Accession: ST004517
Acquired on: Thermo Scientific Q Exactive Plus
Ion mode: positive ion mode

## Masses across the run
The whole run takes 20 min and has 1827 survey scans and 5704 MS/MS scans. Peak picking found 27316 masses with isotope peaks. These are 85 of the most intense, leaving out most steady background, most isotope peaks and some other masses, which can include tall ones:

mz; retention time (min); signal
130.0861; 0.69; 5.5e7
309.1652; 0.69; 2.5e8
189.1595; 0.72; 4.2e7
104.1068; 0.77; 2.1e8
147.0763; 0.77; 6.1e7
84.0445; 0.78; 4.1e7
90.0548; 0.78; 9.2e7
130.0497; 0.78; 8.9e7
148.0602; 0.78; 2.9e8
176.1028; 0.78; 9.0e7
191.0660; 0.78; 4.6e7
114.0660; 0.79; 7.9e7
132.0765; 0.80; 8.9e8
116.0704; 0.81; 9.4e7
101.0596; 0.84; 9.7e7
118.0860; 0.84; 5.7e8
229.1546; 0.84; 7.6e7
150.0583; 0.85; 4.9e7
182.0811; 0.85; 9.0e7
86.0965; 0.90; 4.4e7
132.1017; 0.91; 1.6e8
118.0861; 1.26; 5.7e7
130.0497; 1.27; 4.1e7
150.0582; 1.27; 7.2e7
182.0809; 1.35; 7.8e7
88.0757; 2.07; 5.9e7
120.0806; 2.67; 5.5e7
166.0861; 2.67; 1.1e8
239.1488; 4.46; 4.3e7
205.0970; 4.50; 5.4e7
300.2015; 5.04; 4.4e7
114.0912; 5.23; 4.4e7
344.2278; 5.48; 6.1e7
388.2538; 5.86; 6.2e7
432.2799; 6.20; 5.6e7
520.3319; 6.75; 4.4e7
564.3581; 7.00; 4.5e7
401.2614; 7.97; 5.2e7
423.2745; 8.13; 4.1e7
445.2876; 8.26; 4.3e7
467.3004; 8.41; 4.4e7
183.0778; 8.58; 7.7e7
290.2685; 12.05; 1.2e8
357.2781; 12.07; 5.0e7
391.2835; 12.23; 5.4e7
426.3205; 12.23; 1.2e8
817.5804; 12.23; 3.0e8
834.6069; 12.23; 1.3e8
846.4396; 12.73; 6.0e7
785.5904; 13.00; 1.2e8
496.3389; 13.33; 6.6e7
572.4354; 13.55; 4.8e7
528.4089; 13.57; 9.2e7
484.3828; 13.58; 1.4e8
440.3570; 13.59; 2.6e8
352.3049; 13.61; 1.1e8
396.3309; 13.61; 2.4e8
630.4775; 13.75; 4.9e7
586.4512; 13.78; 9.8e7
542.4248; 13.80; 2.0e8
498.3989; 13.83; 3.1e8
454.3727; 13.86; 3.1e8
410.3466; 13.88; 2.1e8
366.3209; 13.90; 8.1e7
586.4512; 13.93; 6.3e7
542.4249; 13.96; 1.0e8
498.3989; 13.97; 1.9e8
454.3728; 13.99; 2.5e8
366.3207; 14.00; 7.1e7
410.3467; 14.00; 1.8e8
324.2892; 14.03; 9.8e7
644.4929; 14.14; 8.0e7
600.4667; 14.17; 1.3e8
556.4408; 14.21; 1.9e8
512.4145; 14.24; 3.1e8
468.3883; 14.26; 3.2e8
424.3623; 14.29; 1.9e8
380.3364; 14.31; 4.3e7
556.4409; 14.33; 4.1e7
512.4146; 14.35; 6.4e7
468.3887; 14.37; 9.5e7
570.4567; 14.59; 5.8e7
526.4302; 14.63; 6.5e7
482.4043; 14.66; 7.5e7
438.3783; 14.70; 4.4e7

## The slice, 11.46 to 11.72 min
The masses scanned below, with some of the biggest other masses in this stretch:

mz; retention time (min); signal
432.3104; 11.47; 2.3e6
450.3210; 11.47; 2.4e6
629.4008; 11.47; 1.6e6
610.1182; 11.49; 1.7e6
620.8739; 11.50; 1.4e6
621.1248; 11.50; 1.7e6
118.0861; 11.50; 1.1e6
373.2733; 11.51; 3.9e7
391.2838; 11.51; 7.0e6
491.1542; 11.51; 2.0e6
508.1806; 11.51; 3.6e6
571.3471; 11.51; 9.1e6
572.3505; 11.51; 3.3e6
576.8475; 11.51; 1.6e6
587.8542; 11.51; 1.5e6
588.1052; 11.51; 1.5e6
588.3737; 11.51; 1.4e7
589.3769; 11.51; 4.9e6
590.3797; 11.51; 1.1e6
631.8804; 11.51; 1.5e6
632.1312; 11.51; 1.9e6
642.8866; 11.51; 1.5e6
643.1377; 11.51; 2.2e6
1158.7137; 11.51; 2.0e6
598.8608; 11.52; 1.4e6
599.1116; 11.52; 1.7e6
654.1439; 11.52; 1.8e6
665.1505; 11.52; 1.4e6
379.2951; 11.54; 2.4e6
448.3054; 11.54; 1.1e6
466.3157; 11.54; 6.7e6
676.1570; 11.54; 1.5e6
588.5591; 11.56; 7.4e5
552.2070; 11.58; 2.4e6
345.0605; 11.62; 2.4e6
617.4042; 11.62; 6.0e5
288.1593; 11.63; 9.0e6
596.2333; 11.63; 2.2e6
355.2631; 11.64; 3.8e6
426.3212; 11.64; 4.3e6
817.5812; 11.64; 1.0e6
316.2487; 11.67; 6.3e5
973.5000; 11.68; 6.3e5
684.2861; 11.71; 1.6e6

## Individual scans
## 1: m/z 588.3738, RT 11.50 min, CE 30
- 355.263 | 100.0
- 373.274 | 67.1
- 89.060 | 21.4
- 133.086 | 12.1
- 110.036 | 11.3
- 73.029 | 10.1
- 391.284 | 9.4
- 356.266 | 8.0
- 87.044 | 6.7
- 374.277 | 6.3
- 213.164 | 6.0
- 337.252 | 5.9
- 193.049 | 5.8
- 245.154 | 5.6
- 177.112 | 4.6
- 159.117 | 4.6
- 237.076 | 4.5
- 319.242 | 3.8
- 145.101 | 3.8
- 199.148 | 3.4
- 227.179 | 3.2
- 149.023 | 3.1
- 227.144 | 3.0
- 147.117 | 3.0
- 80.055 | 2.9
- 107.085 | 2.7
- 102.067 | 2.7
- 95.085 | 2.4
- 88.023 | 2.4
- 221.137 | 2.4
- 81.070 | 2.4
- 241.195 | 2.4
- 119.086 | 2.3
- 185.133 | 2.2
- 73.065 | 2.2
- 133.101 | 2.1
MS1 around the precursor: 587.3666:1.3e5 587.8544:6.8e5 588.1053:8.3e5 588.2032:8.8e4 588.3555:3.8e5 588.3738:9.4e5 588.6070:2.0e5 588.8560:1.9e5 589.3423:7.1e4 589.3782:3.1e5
Ion formula C30H54NO10+; adduct and structure open. Some main peaks are unassigned, so the spectrum may be mixed. The spectrum may be mixed.

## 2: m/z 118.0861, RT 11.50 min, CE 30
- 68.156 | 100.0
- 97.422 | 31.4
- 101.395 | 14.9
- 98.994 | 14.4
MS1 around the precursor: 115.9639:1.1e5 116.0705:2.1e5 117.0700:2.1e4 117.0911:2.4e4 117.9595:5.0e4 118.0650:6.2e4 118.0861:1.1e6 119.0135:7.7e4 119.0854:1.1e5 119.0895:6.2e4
Best ion formula, uncertain: C5H12NO2+. This scan alone may not settle the call. Some main peaks are unassigned, so the spectrum may be mixed.

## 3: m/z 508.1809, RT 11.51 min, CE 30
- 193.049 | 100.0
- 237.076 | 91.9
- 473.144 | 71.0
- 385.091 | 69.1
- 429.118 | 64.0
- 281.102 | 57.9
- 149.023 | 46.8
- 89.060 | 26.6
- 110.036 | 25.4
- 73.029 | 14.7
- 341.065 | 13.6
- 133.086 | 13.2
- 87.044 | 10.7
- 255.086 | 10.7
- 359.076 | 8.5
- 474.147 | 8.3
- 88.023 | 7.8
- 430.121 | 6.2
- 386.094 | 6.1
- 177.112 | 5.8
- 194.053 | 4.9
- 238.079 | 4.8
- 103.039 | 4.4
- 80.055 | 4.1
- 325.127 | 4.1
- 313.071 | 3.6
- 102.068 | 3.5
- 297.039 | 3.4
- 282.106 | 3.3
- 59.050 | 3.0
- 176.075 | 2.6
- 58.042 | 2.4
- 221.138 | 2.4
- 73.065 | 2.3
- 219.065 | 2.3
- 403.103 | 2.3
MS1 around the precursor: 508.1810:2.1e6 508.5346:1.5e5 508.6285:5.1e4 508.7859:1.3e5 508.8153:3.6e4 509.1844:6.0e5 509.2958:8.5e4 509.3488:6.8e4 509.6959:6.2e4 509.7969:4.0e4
C24H30NO11+; most likely C24H26O11 as [M+NH4]+. No structure assigned.
Assigned peaks: 73.029: C3H5O2+; 87.044: C4H7O2+; 89.060: C4H9O2+; 103.039: C4H7O3+; 110.036: C6H6O2+•; 149.023: C8H5O3+; 177.112: C8H17O4+; 193.049: C10H9O4+; 237.076: C12H13O5+; 255.086: C12H15O6+; 281.102: C14H17O6+; 325.127: C16H21O7+ (loss of C8H9NO4); 359.076: C18H15O8+ (loss of C6H15NO3); 429.118: C22H21O9+; 473.144: C24H25O10+ (loss of H2O + NH3)

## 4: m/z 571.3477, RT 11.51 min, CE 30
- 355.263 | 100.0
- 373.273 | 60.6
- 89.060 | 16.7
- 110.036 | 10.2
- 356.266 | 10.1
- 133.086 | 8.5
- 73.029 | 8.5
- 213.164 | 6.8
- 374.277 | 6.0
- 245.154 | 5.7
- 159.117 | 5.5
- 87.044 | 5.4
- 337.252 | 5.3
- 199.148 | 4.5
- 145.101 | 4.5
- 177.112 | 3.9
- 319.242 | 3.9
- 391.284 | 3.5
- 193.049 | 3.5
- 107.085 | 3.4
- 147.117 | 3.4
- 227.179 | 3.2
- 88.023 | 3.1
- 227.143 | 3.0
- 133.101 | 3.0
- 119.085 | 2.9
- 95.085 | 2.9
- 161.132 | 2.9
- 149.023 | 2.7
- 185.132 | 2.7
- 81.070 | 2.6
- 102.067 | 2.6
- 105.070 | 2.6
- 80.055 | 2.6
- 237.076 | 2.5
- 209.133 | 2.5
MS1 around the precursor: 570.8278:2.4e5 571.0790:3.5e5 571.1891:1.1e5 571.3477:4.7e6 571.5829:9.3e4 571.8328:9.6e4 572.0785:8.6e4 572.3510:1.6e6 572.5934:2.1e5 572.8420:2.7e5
Comes out with scan 1, and the two masses fit one molecule, C30H50O10, as [M+NH4]+ there and [M+H]+ here. So this ion is probably C30H51O10+.

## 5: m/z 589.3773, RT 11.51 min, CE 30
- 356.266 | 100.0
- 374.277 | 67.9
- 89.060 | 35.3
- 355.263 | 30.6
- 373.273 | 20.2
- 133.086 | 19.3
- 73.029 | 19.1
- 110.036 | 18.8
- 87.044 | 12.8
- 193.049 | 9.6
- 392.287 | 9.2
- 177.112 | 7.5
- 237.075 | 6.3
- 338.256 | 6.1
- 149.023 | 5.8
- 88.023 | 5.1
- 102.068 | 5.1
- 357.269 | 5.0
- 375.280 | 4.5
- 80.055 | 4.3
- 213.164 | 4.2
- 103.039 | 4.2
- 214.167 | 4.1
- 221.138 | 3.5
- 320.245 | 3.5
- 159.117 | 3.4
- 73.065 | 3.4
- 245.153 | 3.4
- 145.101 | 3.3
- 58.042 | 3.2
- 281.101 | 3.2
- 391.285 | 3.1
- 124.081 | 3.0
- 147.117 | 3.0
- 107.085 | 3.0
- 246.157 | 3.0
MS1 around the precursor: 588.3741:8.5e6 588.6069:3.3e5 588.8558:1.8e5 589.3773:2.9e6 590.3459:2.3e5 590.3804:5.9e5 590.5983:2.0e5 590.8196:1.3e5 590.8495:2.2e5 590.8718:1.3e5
Ion formula C30H54NO10+; adduct and structure open. What was isolated is the M+1 isotope of that ion.

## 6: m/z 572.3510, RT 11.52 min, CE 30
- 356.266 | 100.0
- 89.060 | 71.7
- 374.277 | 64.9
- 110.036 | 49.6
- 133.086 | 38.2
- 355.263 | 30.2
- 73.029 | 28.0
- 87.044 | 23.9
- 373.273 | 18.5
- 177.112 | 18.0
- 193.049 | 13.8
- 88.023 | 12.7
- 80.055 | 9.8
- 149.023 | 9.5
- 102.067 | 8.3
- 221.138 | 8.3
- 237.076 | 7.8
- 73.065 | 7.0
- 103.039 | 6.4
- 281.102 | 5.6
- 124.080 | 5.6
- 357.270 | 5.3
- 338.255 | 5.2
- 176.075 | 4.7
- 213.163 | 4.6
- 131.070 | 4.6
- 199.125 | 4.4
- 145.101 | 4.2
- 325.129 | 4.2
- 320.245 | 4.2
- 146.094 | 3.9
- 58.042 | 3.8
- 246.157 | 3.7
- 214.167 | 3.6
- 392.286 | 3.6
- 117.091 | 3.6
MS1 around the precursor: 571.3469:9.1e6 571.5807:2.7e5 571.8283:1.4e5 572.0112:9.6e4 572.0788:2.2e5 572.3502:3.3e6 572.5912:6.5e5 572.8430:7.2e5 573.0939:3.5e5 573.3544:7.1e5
Ion formula C30H51O10+; adduct and structure open. What was isolated is the M+1 isotope of that ion.

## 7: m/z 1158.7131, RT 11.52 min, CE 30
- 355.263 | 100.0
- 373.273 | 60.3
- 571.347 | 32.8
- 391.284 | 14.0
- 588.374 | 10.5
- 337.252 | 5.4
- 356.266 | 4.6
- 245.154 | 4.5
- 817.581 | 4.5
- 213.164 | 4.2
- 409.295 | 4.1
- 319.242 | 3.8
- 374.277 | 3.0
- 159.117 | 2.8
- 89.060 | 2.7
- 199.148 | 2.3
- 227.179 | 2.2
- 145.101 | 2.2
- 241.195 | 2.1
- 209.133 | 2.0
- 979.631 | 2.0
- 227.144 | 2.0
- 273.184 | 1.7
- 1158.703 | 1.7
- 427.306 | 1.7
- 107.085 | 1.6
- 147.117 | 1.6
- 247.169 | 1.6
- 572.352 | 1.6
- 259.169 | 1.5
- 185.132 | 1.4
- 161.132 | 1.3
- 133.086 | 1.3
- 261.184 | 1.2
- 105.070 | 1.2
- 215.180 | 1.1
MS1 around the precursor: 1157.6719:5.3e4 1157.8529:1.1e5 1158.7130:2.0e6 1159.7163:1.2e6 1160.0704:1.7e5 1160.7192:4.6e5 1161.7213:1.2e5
Elutes with scan 4, and together they fit one molecule, C30H50O10, as [M+H]+ there and [2M+NH4]+ here. The ion is then C60H104NO20+.
Assigned peaks: 213.164: C16H21+; 245.154: C16H21O2+; 337.252: C24H33O+; 355.263: C24H35O2+; 373.273: C24H37O3+; 391.284: C24H39O4+; 409.295: C24H41O5+; 817.581: C48H81O10+; 1158.703: C60H104NO20+ precursor

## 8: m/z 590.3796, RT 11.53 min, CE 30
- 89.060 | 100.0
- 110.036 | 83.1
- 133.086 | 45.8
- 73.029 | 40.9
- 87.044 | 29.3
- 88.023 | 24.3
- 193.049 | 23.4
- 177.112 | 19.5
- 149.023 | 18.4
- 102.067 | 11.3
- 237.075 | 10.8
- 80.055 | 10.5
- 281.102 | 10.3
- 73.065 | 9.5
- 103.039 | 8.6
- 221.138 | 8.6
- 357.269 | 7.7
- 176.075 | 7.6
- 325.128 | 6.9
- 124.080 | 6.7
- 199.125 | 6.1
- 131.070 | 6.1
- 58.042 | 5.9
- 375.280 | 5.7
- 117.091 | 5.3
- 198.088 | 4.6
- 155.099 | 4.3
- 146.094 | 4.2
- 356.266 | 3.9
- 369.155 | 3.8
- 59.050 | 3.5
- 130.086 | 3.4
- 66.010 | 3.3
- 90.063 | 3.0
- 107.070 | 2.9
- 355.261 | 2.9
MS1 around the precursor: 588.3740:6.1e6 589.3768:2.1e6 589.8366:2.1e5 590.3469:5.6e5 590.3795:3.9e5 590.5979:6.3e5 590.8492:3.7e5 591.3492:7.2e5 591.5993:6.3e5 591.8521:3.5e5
C30H54NO10+; most likely C30H50O10 as [M+NH4]+. No structure assigned. What was isolated is the M+2 isotope of that ion. The spectrum may be mixed.

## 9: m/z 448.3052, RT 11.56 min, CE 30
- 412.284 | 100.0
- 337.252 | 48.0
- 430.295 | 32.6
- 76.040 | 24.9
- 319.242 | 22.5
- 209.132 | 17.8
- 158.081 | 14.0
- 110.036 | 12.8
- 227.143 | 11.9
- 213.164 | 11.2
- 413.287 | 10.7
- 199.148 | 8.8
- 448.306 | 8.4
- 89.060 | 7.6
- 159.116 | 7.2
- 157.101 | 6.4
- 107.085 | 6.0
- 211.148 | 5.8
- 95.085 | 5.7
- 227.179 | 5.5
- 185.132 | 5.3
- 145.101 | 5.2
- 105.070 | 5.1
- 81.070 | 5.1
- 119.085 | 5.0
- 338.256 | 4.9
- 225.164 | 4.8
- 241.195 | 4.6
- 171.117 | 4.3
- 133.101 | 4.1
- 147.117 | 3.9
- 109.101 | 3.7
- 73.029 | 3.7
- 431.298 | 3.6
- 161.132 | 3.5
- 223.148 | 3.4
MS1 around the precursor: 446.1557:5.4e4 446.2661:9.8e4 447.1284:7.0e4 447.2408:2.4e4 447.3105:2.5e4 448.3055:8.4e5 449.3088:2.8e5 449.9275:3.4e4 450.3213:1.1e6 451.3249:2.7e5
glycocholic acid, C26H43NO6, [M+H-H2O]+, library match (level 2). SMILES CC(CCC(=O)NCC(=O)O)C1CCC2C3C(O)CC4CC(O)CCC4(C)C3CC(O)C12C Regioisomers cannot be ruled out by MS2.
Assigned peaks: 76.040: C2H6NO2+; 81.070: C6H9+; 95.085: C7H11+; 105.070: C8H9+; 107.085: C8H11+; 109.101: C8H13+; 119.085: C9H11+; 145.101: C11H13+; 147.117: C11H15+; 157.101: C12H13+; 158.081: C7H12NO3+ (*C(C)CCC(=O)NCC(=O)O); 159.116: C12H15+; 161.132: C12H17+; 171.117: C13H15+; 185.132: C14H17+; 199.148: C15H19+; 209.132: C16H17+; 211.148: C16H19+; 213.164: C16H21+; 223.148: C17H19+; 225.164: C17H21+; 227.143: C16H19O+; 227.179: C17H23+; 241.195: C18H25+; 319.242: C24H31+; 337.252: C24H33O+; 412.284: C26H38NO3+ (loss of 2 H2O); 430.295: C26H40NO4+ (loss of H2O); 448.306: C26H42NO5+ precursor

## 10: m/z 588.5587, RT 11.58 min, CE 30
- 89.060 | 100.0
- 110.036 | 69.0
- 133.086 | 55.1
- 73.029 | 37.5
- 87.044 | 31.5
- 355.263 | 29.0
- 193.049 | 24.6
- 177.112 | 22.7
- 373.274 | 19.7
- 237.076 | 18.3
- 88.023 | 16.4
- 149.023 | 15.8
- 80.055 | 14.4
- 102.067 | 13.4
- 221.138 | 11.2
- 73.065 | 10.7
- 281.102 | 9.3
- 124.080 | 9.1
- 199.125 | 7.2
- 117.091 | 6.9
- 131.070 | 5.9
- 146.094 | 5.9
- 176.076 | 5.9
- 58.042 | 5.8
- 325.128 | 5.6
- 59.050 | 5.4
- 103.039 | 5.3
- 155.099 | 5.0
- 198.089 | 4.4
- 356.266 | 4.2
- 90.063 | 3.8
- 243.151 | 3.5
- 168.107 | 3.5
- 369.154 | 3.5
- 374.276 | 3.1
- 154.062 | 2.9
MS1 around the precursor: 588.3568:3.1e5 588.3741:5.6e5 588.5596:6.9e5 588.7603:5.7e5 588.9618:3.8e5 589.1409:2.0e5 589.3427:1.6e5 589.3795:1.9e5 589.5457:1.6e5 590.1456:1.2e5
Fragments with one fitting formula: 131.070 C6H11O3+, 117.091 C6H13O2+, 103.039 C4H7O3+, 89.060 C4H9O2+, 87.044 C4H7O2+, 73.065 C4H9O+, 73.029 C3H5O2+, 59.050 C3H7O+. Possible markers: 89.060 (polyethylene glycol unit). The spectrum may be mixed.

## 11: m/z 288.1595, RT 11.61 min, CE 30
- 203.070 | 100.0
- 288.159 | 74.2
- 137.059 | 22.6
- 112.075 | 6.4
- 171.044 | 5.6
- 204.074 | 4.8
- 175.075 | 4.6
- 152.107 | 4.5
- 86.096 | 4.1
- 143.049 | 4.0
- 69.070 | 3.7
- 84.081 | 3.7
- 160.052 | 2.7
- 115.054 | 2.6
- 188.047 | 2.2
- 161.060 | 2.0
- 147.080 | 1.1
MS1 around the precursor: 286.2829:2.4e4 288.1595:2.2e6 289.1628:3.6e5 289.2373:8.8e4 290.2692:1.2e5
Ion formula C17H22NO3+; adduct and structure open.
Assigned peaks: 86.096: C5H12N+; 112.075: C6H10NO+ (loss of C11H12O2); 137.059: C8H9O2+ (loss of C9H13NO); 143.049: C10H7O+ (loss of C7H15NO2); 152.107: C9H14NO+ (loss of C8H8O2); 171.044: C11H7O2+ (loss of C6H15NO); 175.075: C11H11O2+ (loss of C6H11NO); 203.070: C12H11O3+ (loss of C5H11N); 288.159: C17H22NO3+ precursor

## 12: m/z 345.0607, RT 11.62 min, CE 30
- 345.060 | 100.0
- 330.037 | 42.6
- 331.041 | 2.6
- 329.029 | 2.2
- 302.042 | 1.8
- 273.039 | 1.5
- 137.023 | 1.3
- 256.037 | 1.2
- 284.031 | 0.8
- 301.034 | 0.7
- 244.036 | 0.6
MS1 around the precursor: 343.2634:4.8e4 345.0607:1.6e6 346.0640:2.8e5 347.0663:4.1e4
Ion formula C17H13O8+; adduct and structure open.
Assigned peaks: 329.029: C16H9O8+ (loss of CH4); 330.037: C16H10O8+•; 345.060: C17H13O8+ precursor

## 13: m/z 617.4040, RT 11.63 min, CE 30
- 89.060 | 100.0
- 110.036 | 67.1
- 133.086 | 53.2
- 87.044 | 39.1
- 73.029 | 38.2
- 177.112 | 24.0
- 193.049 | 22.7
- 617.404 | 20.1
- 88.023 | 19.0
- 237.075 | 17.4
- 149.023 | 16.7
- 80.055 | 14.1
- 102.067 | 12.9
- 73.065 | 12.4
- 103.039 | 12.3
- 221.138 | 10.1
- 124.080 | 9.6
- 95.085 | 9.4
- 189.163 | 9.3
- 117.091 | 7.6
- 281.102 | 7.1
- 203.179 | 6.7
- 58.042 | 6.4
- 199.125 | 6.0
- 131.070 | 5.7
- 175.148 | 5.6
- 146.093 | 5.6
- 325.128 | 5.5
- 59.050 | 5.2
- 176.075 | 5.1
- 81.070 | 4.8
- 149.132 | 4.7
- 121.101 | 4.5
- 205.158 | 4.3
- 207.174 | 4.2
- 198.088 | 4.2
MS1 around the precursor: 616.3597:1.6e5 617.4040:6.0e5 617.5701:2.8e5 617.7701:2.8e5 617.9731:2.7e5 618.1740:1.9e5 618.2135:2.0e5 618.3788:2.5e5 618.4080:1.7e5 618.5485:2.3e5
Tentative formulas, best first: C36H57O8+ 0.75. Top candidate: [M+H]+ of C36H56O8. If C36H57O8+: fragment formulas: 325.128 C16H21O7+, 281.102 C14H17O6+, 237.075 C12H13O5+, 207.174 C14H23O+, 205.158 C14H21O+, 203.179 C15H23+, 193.049 C10H9O4+, 189.163 C14H21+, 175.148 C13H19+, 149.132 C11H17+, 149.023 C8H5O3+, 131.070 C6H11O3+, 121.101 C9H13+, 117.091 C6H13O2+, 103.039 C4H7O3+, 95.085 C7H11+, 87.044 C4H7O2+, 81.070 C6H9+, 73.065 C4H9O+, 73.029 C3H5O2+, 59.050 C3H7O+. The spectrum may be mixed.

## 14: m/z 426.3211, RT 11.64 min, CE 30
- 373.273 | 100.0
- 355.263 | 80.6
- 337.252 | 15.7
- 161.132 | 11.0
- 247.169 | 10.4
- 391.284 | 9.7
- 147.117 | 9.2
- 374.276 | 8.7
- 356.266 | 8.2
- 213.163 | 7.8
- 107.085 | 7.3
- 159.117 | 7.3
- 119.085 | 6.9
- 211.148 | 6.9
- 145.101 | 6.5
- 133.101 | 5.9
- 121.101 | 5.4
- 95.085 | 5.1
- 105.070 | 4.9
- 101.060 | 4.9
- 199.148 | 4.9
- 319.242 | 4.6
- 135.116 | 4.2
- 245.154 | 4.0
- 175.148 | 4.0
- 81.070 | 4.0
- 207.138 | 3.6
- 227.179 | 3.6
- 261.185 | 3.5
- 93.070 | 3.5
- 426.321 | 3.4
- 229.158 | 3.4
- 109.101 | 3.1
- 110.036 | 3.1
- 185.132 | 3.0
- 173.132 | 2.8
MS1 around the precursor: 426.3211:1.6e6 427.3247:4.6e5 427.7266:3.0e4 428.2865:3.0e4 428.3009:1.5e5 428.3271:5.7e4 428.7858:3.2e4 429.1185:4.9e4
C24H40O5, seen as [M+NH4]+. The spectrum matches cholic acid, CC(CCC(=O)O)C1CCC2C3C(O)CC4CC(O)CCC4(C)C3CC(O)C12C (MSI level 2). Stereochemistry is not determined.
Assigned peaks: 81.070: C6H9+; 93.070: C7H9+; 95.085: C7H11+; 101.060: C5H9O2+ (*C(C)CCC(=O)O); 105.070: C8H9+; 107.085: C8H11+; 119.085: C9H11+; 121.101: C9H13+; 135.116: C10H15+; 145.101: C11H13+; 147.117: C11H15+; 159.117: C12H15+; 161.132: C12H17+; 173.132: C13H17+; 185.132: C14H17+; 199.148: C15H19+; 213.163: C16H21+; 227.179: C17H23+; 337.252: C24H33O+; 355.263: C24H35O2+; 373.273: C24H37O3+ (loss of 2 H2O + NH3); 391.284: C24H39O4+ (loss of H2O + NH3); 426.321: C24H44NO5+ precursor

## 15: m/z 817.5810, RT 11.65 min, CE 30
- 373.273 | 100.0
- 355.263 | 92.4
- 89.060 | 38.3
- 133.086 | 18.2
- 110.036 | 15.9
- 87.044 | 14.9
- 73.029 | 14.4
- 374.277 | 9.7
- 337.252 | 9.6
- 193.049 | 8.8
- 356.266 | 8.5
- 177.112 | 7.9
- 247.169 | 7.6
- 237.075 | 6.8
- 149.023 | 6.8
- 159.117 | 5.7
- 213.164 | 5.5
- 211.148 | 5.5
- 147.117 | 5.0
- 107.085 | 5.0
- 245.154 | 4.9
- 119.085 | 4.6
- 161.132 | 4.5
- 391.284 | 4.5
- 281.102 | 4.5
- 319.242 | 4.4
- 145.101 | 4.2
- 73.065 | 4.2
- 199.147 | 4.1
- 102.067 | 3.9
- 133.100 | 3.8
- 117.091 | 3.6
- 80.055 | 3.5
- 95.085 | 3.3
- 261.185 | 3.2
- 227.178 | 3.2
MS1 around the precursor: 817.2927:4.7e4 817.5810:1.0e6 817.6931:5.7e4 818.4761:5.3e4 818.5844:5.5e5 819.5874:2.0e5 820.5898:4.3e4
Appears at about the same time as scan 14, and together they fit one molecule, C24H40O5, as [M+NH4]+ there and [2M+H]+ here. [2M+H]+ of C24H40O5. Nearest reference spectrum cholic acid, CC(CCC(=O)O)C1CCC2C3C(O)CC4CC(O)CCC4(C)C3CC(O)C12C; the fit is partial, so an isomer is as likely. Alternative with the same formula: Muricholic acid (CC(CCC(=O)O)C1CCC2C3C(O)C(O)C4CC(O)CCC4(C)C3CCC12C).
Assigned peaks: 95.085: C7H11+; 107.085: C8H11+; 119.085: C9H11+; 145.101: C11H13+; 147.117: C11H15+; 159.117: C12H15+; 161.132: C12H17+; 199.147: C15H19+; 211.148: C16H19+; 213.164: C16H21+; 227.178: C17H23+; 245.154: C16H21O2+; 247.169: C16H23O2+; 261.185: C17H25O2+; 319.242: C24H31+; 337.252: C24H33O+; 355.263: C24H35O2+; 373.273: C24H37O3+; 391.284: C24H39O4+

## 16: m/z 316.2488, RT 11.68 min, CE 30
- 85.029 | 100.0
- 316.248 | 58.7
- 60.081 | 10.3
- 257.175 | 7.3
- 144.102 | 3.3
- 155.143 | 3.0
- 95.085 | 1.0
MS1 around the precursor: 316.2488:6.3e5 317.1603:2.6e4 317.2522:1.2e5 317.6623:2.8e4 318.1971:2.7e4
C17H33NO4, seen as [M+H]+: CAR 10:0. The spectrum gives chain length, not branching or attachment site.
Assigned peaks: 60.081: C3H10N+; 85.029: C4H5O2+; 95.085: C7H11+; 144.102: C7H14NO2+ (loss of C10H20O2); 155.143: C10H19O+ (loss of C7H15NO3); 257.175: C14H25O4+ (loss of C3H9N); 316.248: C17H34NO4+ precursor

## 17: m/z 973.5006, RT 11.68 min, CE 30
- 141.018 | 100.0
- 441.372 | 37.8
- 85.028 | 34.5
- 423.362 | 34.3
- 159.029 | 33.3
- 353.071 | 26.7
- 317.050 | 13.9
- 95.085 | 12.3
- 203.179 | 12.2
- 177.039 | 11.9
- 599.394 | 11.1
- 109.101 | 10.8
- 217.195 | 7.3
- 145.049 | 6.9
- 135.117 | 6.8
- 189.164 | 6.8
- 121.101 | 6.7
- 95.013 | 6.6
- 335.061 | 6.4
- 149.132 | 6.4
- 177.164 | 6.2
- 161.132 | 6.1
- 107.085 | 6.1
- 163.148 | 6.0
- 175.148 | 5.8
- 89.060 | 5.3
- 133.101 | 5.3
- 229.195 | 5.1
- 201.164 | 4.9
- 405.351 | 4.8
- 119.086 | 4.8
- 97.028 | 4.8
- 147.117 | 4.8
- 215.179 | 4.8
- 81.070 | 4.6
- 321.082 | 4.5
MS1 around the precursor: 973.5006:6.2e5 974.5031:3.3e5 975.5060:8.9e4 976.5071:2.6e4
C48H77O20+; most likely C48H76O20 as [M+H]+. No structure assigned.
Assigned peaks: 81.070: C6H9+; 85.028: C4H5O2+; 89.060: C4H9O2+; 95.013: C5H3O2+; 95.085: C7H11+; 97.028: C5H5O2+; 107.085: C8H11+; 109.101: C8H13+; 119.086: C9H11+; 121.101: C9H13+; 135.117: C10H15+; 141.018: C6H5O4+; 145.049: C6H9O4+; 147.117: C11H15+; 149.132: C11H17+; 159.029: C6H7O5+; 161.132: C12H17+; 163.148: C12H19+; 175.148: C13H19+; 177.039: C6H9O6+; 177.164: C13H21+; 189.164: C14H21+; 201.164: C15H21+; 203.179: C15H23+; 215.179: C16H23+; 217.195: C16H25+; 229.195: C17H25+; 317.050: C12H13O10+; 321.082: C12H17O10+; 335.061: C12H15O11+; 353.071: C12H17O12+; 405.351: C30H45+; 423.362: C30H47O+; 441.372: C30H49O2+; 599.394: C36H55O7+

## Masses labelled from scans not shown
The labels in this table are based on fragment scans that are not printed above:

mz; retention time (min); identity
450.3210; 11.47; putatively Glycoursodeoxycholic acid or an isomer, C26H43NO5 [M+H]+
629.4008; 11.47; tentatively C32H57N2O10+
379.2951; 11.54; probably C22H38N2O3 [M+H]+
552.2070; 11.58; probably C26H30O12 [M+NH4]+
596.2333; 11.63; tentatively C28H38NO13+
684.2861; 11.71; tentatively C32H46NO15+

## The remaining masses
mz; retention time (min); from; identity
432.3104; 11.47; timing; probably [M+H-H2O]+ of the molecule that gives 450.3210 (putatively Glycoursodeoxycholic acid or an isomer)
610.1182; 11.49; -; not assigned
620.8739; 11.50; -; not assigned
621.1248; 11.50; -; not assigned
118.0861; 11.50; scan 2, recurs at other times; tentatively C5H12NO2+ (the spectrum may be mixed) (perhaps background, or a peak's tail)
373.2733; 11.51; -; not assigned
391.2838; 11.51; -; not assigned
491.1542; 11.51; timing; probably [M+H]+ of the molecule that gives 508.1806 (C24H26O11)
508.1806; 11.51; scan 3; probably C24H26O11 [M+NH4]+
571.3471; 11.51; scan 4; probably C30H50O10 [M+H]+ (the spectrum may be mixed)
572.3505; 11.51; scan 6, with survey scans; probably an isotope peak of 571.3471
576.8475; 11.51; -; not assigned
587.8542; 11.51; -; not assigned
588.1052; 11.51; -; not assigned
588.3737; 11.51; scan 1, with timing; probably [M+NH4]+ of the molecule that gives 571.3471 (C30H50O10)
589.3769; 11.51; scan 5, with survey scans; probably an isotope peak of 588.3737
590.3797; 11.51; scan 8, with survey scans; probably an isotope peak of 588.3737
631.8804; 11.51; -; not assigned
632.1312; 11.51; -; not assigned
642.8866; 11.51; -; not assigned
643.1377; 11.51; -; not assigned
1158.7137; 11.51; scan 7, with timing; probably [2M+NH4]+ of the molecule that gives 571.3471 (C30H50O10)
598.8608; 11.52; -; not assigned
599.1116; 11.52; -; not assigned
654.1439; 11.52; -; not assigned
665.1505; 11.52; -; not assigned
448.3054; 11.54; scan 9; putatively glycocholic acid, C26H43NO6 [M+H-H2O]+
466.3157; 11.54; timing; probably [M+H]+ of the molecule that gives 448.3054 (putatively glycocholic acid)
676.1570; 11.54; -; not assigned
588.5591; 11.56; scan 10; not assigned
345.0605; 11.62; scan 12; C17H13O8+
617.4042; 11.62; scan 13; not assigned
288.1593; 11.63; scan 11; C17H22NO3+
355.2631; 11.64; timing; probably an in-source fragment of the molecule that gives 426.3212 (putatively cholic acid)
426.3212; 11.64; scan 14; putatively cholic acid, C24H40O5 [M+NH4]+
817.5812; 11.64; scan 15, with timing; probably [2M+H]+ of the molecule that gives 426.3212 (putatively cholic acid)
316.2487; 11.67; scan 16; putatively CAR 10:0, C17H33NO4 [M+H]+
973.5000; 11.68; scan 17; probably C48H76O20 [M+H]+

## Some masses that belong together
- At 11.47 min, 2 masses probably come from one molecule, putatively Glycoursodeoxycholic acid or an isomer (C26H43NO5): 450.3210 [M+H]+ and 432.3104 [M+H-H2O]+.
- At 11.51 min, 3 masses probably come from one molecule, C30H50O10: 571.3471 [M+H]+, 588.3737 [M+NH4]+ and 1158.7137 [2M+NH4]+.
- At 11.51 min, 2 masses probably come from one molecule, C24H26O11: 508.1806 [M+NH4]+ and 491.1542 [M+H]+.
- At 11.54 min, 2 masses probably come from one molecule, putatively glycocholic acid (C26H43NO6): 448.3054 [M+H-H2O]+ and 466.3157 [M+H]+.
- At 11.64 min, 3 masses probably come from one molecule, putatively cholic acid (C24H40O5): 426.3212 [M+NH4]+, 817.5812 [2M+H]+ and 355.2631 fragment.